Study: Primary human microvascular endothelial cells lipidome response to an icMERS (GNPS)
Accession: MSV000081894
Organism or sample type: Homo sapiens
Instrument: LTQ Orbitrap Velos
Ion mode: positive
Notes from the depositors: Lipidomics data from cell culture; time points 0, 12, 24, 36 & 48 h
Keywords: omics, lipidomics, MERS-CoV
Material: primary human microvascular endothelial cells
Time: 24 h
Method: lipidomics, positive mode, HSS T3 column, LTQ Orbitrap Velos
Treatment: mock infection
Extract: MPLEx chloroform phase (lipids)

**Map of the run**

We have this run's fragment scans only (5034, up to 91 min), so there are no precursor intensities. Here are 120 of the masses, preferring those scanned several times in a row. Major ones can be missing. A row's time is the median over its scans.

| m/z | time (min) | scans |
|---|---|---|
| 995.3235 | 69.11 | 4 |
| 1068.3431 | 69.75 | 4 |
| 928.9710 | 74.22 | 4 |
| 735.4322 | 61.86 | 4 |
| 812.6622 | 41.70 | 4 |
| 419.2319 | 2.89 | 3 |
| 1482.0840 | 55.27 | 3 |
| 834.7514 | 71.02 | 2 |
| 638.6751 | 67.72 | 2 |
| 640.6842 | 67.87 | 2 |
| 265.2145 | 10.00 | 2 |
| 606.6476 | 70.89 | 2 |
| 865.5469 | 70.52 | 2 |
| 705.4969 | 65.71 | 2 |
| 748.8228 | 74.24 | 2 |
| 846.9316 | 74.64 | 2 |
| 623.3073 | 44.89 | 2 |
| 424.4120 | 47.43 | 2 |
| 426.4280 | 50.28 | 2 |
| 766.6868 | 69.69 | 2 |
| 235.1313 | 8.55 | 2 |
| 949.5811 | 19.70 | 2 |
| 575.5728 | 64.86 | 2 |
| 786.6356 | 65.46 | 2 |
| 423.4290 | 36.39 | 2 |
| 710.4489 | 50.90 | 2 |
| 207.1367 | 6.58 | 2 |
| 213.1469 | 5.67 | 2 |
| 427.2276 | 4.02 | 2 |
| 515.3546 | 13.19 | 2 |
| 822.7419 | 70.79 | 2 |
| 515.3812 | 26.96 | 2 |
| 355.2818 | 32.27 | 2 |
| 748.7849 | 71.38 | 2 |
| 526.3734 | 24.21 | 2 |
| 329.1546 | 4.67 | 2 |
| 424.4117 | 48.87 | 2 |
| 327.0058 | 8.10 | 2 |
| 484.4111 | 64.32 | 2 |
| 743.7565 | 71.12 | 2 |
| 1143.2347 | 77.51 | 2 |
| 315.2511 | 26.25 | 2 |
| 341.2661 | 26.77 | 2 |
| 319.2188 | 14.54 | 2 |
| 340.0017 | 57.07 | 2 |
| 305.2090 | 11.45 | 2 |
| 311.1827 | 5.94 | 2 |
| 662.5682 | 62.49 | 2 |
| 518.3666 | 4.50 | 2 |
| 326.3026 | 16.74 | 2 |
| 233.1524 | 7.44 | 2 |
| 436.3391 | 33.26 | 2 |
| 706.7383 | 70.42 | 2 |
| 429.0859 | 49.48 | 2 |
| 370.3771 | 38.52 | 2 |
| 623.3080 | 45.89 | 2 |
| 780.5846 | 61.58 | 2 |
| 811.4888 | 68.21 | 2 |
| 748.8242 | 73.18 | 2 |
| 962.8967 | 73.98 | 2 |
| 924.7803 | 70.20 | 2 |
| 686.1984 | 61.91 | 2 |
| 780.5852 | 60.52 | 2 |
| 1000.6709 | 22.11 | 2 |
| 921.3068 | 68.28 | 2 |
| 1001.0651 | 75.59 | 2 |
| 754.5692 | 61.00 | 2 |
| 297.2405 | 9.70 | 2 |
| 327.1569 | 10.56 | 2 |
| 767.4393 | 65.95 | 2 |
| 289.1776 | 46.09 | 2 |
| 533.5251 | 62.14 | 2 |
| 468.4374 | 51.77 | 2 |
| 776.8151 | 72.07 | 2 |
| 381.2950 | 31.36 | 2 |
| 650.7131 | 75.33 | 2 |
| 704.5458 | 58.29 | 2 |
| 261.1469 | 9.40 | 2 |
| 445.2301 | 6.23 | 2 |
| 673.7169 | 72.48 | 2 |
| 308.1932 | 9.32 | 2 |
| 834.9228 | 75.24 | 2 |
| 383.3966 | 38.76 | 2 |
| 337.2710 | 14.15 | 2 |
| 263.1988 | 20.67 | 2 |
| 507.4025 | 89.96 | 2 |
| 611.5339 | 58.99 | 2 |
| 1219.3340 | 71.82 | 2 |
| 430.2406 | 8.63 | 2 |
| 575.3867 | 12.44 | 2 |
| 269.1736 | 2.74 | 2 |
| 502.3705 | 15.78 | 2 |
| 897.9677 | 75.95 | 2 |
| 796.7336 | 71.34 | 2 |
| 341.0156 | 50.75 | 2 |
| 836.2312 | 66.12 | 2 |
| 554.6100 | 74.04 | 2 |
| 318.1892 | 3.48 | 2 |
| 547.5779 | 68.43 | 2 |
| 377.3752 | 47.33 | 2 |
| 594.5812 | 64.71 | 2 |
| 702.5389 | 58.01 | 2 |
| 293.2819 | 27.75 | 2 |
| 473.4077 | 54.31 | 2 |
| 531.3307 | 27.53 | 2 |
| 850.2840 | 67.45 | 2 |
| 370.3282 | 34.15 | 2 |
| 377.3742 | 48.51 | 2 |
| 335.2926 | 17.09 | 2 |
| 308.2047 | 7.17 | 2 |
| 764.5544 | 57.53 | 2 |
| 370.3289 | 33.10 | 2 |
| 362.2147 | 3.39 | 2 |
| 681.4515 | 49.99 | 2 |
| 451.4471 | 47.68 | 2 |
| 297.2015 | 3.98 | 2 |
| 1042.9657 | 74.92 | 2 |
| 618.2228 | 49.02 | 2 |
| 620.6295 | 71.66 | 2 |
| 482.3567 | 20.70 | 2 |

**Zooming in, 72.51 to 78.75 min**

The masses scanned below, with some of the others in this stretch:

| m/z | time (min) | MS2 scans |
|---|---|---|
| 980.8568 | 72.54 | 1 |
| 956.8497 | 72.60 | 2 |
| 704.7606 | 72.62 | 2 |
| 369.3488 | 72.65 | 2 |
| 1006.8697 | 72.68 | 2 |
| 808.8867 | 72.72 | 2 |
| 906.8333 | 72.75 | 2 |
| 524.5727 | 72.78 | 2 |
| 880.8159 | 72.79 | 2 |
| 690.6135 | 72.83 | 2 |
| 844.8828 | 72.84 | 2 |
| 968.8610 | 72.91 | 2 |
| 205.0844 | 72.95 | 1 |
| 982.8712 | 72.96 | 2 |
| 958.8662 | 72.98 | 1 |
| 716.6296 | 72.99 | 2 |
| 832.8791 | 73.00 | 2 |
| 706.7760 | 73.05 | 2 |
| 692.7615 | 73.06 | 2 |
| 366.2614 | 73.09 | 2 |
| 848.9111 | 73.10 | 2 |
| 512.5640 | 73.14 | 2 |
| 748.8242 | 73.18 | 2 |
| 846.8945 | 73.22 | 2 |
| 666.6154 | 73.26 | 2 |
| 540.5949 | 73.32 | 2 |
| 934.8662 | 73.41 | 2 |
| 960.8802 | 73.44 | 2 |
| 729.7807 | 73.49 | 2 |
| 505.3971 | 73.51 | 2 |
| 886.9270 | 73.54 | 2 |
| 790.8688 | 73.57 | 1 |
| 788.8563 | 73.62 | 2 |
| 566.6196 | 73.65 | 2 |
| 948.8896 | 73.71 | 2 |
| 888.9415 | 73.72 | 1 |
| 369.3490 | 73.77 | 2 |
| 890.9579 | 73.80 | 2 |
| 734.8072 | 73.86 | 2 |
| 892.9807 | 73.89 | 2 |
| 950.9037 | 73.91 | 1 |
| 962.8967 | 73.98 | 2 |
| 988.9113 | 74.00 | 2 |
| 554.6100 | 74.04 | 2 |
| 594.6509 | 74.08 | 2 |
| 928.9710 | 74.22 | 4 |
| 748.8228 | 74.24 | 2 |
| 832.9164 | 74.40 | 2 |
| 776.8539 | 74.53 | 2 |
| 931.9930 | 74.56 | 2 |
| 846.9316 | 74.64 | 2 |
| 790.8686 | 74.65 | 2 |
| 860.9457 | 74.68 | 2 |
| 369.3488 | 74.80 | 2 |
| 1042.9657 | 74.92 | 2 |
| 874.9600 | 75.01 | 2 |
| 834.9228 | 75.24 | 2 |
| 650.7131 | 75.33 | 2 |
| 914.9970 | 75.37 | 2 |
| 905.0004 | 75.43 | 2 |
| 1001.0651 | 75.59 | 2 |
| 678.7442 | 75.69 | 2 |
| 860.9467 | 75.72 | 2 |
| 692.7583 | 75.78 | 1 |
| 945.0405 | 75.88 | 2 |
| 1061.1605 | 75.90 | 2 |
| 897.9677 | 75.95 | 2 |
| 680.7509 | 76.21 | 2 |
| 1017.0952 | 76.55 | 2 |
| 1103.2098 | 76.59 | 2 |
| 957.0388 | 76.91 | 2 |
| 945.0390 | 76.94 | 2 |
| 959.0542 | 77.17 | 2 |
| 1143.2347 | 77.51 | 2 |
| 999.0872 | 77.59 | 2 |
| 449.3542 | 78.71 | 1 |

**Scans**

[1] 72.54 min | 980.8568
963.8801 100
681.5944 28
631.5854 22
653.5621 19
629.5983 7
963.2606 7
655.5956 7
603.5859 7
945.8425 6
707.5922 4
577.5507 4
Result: Best ion formula, uncertain: C63H114NO6+. Some main peaks are unassigned, so the spectrum may be mixed.

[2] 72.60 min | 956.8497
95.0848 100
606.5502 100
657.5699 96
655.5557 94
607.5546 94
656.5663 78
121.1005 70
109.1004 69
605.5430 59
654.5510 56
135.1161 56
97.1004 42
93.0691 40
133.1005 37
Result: Best ion formula, uncertain: C61H112NO6+. The selected precursor is its M+2 isotope peak. Confidence 0.77.

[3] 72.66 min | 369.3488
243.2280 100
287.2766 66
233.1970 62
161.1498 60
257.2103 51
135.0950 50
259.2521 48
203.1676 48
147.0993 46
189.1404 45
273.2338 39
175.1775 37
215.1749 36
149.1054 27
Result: Ion formula C27H45+; adduct and structure open. A better scan would help confirm this. Some main peaks are unassigned, so the spectrum may be mixed.

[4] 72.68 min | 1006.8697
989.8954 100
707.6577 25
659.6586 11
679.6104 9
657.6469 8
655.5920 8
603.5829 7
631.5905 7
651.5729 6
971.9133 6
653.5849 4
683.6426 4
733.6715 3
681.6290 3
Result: Best ion formula, uncertain: C65H116NO6+. A better scan would help confirm this. Some main peaks are unassigned, so the spectrum may be mixed.

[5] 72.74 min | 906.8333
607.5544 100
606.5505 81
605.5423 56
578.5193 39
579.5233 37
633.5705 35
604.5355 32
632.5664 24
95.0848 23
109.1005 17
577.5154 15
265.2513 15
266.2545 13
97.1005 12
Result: Low-mass fragments fit 109.1005 C8H13+, 97.1005 C7H13+, 95.0848 C7H11+.

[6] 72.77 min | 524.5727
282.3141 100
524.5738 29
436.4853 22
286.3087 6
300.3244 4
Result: C35H74NO+; most likely C35H74NO as [M]+. No structure assigned. Confidence 0.76. Likely class: Organonitrogen compounds.
Peak assignments: 524.5738 = C35H74NO+ (precursor); 436.4853 = C30H62N+ (loss of C5H12O); 286.3087 = C18H40NO+; 282.3141 = C19H40N+

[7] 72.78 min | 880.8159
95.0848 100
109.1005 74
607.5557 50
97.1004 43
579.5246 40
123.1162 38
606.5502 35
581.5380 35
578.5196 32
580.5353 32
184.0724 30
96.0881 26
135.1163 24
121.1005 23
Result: Low-mass fragments fit 135.1163 C10H15+, 123.1162 C9H15+, 121.1005 C9H13+, 109.1005 C8H13+, 97.1004 C7H13+, 95.0848 C7H11+.

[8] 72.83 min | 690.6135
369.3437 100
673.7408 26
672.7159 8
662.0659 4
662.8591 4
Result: Best ion formula, uncertain: C47H80NO2+. Some main peaks are unassigned, so the spectrum may be mixed.

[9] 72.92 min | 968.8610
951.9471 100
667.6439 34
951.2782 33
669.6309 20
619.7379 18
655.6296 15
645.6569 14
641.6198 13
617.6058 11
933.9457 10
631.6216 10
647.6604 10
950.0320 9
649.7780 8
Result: Best ion formula, uncertain: C62H114NO6+. A better scan would help confirm this.

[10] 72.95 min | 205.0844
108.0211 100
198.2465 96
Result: Best ion formula, uncertain: C12H13O3+. A better scan would help confirm this.

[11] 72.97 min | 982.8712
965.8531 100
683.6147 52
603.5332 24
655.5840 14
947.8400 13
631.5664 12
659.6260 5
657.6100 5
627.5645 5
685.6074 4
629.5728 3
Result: Ion formula C63H116NO6+; adduct and structure open. A better scan would help confirm this.

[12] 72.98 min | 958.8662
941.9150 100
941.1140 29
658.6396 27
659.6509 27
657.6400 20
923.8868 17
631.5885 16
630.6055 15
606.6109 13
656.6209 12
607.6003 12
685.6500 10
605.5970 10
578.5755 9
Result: Best ion formula, uncertain: C61H114NO6+. The selected precursor is its M+2 isotope peak.

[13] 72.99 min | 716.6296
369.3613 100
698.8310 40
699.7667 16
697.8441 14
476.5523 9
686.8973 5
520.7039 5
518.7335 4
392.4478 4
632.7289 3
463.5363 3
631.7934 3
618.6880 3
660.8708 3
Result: Best ion formula, uncertain: C49H82NO2+.

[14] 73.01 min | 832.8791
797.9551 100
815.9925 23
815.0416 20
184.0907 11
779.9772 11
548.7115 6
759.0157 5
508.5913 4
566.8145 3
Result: Best ion formula, uncertain: C56H114NO2+. A better scan would help confirm this. Some main peaks are unassigned, so the spectrum may be mixed.

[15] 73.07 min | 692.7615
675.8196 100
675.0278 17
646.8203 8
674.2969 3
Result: Likely inorganic or metal-containing ion. A better scan would help confirm this. Confidence 0.61.

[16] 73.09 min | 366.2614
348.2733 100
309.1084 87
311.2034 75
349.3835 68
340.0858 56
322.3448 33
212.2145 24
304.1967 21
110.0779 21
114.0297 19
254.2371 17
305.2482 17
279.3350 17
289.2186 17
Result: Best ion formula, uncertain: C21H36NO4+. A better scan would help confirm this.

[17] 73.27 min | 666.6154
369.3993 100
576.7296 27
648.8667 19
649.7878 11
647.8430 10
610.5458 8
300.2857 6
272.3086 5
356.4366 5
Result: Ion formula C45H80NO2+; adduct and structure open. A better scan would help confirm this.

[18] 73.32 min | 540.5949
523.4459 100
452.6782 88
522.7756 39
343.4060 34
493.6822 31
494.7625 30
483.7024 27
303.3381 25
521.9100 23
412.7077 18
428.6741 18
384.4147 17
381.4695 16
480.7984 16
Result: Likely inorganic or metal-containing ion. Confidence 0.65.

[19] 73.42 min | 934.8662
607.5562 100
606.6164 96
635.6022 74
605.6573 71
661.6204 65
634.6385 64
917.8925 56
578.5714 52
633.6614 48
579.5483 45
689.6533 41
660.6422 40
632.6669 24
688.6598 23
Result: Best ion formula, uncertain: C59H114NO6+. The selected precursor is its M+2 isotope peak.

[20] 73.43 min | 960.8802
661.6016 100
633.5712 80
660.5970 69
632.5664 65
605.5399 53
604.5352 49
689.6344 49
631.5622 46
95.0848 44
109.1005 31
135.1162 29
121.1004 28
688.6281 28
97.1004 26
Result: Best ion formula, uncertain: C61H116NO6+. The selected precursor is its M+2 isotope peak.

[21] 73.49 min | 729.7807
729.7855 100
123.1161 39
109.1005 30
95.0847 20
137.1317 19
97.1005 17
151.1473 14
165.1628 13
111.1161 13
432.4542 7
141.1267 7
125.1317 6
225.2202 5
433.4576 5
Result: Formula candidates: C51H101O+, score 0.81. If right, neutral C51H100O, [M+H]+. Under C51H101O+: peaks explained: 225.2202 C15H29O+, 165.1628 C12H21+, 151.1473 C11H19+, 141.1267 C9H17O+, 137.1317 C10H17+, 125.1317 C9H17+, 123.1161 C9H15+, 111.1161 C8H15+, 109.1005 C8H13+, 97.1005 C7H13+, 95.0847 C7H11+.

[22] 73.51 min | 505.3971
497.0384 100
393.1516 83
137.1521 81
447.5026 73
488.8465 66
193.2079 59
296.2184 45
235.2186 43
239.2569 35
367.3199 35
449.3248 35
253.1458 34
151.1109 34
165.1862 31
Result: Best ion formula, uncertain: C30H53N2O4+. A better scan would help confirm this.

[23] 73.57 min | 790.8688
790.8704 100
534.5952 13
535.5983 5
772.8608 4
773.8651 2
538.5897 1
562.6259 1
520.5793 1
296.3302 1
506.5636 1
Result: [M+H]+ of C54H111NO; a weak lead is N,N-dioctadecyloctadecan-1-amine oxide, CCCCCCCCCCCCCCCCCC[N+]([O-])(CCCCCCCCCCCCCCCCCC)CCCCCCCCCCCCCCCCCC or something close to it. Confidence 0.60.
Peak assignments: 790.8704 = C54H112NO+ (precursor); 772.8608 = C54H110N+ (loss of H2O); 562.6259 = C39H80N+; 538.5897 = C36H76NO+; 534.5952 = C37H76N+; 520.5793 = C36H74N+; 506.5636 = C35H72N+; 296.3302 = C20H42N+

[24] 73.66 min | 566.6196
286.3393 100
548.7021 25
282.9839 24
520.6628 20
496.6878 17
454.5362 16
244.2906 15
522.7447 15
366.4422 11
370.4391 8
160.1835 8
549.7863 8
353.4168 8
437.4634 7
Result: Ion formula C38H80NO+; adduct and structure open. A better scan would help confirm this.

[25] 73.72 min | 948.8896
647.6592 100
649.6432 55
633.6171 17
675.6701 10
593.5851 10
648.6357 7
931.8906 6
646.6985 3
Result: Ion formula C60H118NO6+; adduct and structure open. A better scan would help confirm this.

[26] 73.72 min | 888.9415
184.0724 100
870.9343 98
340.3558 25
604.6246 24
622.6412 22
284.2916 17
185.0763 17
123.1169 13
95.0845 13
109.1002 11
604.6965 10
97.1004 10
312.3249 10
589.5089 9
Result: Mass differences fit H2O to 870.9343. Low-mass fragments fit 109.1002 C8H13+, 97.1004 C7H13+, 95.0845 C7H11+.

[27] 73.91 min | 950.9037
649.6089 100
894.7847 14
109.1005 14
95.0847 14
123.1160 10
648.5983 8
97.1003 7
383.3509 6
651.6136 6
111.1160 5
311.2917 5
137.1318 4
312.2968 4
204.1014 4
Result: Best ion formula, uncertain: C60H120NO6+.
Peak assignments: 649.6089 = C42H81O4+; 383.3509 = C24H47O3+; 311.2917 = C20H39O2+; 137.1318 = C10H17+; 123.1160 = C9H15+; 111.1160 = C8H15+; 109.1005 = C8H13+; 97.1003 = C7H13+; 95.0847 = C7H11+

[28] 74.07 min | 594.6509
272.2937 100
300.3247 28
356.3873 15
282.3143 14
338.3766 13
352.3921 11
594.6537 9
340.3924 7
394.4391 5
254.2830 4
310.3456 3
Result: Ion formula C40H84NO+; adduct and structure open. Confidence 0.97. Likely class: Organonitrogen compounds.
Peak assignments: 594.6537 = C40H84NO+ (precursor); 394.4391 = C27H56N+; 356.3873 = C23H50NO+; 352.3921 = C24H50N+; 340.3924 = C23H50N+; 338.3766 = C23H48N+; 300.3247 = C19H42NO+; 282.3143 = C19H40N+; 272.2937 = C17H38NO+

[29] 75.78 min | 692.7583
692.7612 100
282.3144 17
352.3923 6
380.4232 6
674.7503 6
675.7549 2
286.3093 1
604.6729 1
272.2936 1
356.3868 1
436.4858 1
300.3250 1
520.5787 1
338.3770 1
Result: Mass differences fit H2O to 674.7503. Formula candidates: C47H98NO+, score 0.74. If right, neutral C47H97NO, [M+H]+. Under C47H98NO+: fragments: 674.7503 C47H96N+, 604.6729 C42H86N+, 520.5787 C36H74N+, 436.4858 C30H62N+, 380.4232 C26H54N+, 356.3868 C23H50NO+, 352.3923 C24H50N+, 338.3770 C23H48N+, 300.3250 C19H42NO+, 286.3093 C18H40NO+, 282.3144 C19H40N+, 272.2936 C17H38NO+.

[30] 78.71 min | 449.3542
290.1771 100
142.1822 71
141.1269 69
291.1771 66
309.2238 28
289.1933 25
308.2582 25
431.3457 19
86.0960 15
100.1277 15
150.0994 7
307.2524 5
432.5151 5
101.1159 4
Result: Mass differences fit H2O to 431.3457. Low-mass fragments fit 141.1269 C9H17O+, 86.0960 C5H12N+.

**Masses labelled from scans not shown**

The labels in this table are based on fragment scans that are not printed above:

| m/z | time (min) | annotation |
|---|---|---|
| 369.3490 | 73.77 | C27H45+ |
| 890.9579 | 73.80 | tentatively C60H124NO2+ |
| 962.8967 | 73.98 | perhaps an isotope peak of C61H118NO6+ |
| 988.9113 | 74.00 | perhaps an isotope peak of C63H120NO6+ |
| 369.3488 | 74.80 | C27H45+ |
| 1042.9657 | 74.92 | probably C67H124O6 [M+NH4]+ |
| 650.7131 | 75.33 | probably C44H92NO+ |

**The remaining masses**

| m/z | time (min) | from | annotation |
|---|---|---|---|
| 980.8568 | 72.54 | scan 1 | tentatively C63H114NO6+ (the spectrum may be mixed) |
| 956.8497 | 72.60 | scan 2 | perhaps an isotope peak of C61H112NO6+ |
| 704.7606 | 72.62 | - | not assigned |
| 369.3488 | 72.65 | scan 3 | probably C27H45+ (the spectrum may be mixed) |
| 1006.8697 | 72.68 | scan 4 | tentatively C65H116NO6+ (the spectrum may be mixed) |
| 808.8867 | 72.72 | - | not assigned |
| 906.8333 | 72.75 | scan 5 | not assigned |
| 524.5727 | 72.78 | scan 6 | probably C35H74NO [M]+ |
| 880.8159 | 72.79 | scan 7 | not assigned |
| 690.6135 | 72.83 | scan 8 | tentatively C47H80NO2+ (the spectrum may be mixed) |
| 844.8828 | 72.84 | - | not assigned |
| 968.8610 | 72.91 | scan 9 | tentatively C62H114NO6+ |
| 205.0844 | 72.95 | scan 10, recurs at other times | tentatively C12H13O3+ (perhaps background, or a peak's tail) |
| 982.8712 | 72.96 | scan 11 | probably C63H116NO6+ |
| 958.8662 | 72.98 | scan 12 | perhaps an isotope peak of C61H114NO6+ |
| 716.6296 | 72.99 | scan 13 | tentatively C49H82NO2+ |
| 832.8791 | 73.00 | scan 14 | tentatively C56H114NO2+ (the spectrum may be mixed) |
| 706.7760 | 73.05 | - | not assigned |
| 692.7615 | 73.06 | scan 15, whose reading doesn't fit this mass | not assigned |
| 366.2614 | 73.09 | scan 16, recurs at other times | tentatively C21H36NO4+ (perhaps background, or a peak's tail) |
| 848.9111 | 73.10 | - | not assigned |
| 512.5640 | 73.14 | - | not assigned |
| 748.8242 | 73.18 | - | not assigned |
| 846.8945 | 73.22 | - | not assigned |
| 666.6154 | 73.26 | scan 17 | probably C45H80NO2+ |
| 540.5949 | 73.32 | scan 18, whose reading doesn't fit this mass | not assigned |
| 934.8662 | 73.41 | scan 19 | perhaps an isotope peak of C59H114NO6+ |
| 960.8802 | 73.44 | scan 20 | perhaps an isotope peak of C61H116NO6+ |
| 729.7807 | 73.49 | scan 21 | not assigned |
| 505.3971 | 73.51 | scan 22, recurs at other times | tentatively C30H53N2O4+ (perhaps background, or a peak's tail) |
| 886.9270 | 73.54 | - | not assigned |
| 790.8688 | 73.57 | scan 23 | tentatively N,N-dioctadecyloctadecan-1-amine oxide or an isomer, C54H111NO [M+H]+, usually a lab contaminant |
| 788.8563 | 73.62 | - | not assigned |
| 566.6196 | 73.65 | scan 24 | probably C38H80NO+ |
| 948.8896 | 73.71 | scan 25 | probably C60H118NO6+ |
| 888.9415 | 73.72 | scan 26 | not assigned |
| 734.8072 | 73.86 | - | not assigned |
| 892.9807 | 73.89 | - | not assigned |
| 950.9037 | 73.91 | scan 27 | tentatively C60H120NO6+ |
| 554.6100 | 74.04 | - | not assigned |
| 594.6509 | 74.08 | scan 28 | C40H84NO+ |
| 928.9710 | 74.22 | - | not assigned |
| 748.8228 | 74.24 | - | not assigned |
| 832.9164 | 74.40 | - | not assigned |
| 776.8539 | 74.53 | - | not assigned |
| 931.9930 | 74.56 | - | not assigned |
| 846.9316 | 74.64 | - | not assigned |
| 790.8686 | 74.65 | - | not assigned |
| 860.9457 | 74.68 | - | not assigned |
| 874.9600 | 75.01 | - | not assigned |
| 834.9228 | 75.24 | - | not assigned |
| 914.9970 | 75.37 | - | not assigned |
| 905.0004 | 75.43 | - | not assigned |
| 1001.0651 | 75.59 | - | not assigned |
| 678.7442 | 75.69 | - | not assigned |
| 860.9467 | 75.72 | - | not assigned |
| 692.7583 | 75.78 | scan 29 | not assigned |
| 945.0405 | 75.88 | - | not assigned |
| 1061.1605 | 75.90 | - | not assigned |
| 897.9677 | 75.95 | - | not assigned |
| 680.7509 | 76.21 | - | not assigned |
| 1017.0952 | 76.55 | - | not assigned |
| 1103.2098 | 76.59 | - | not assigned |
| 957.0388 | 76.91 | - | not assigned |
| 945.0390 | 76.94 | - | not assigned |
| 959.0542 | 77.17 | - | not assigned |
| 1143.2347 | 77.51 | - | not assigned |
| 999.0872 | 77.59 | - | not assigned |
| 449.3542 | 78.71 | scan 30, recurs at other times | not assigned (perhaps background, or a peak's tail) |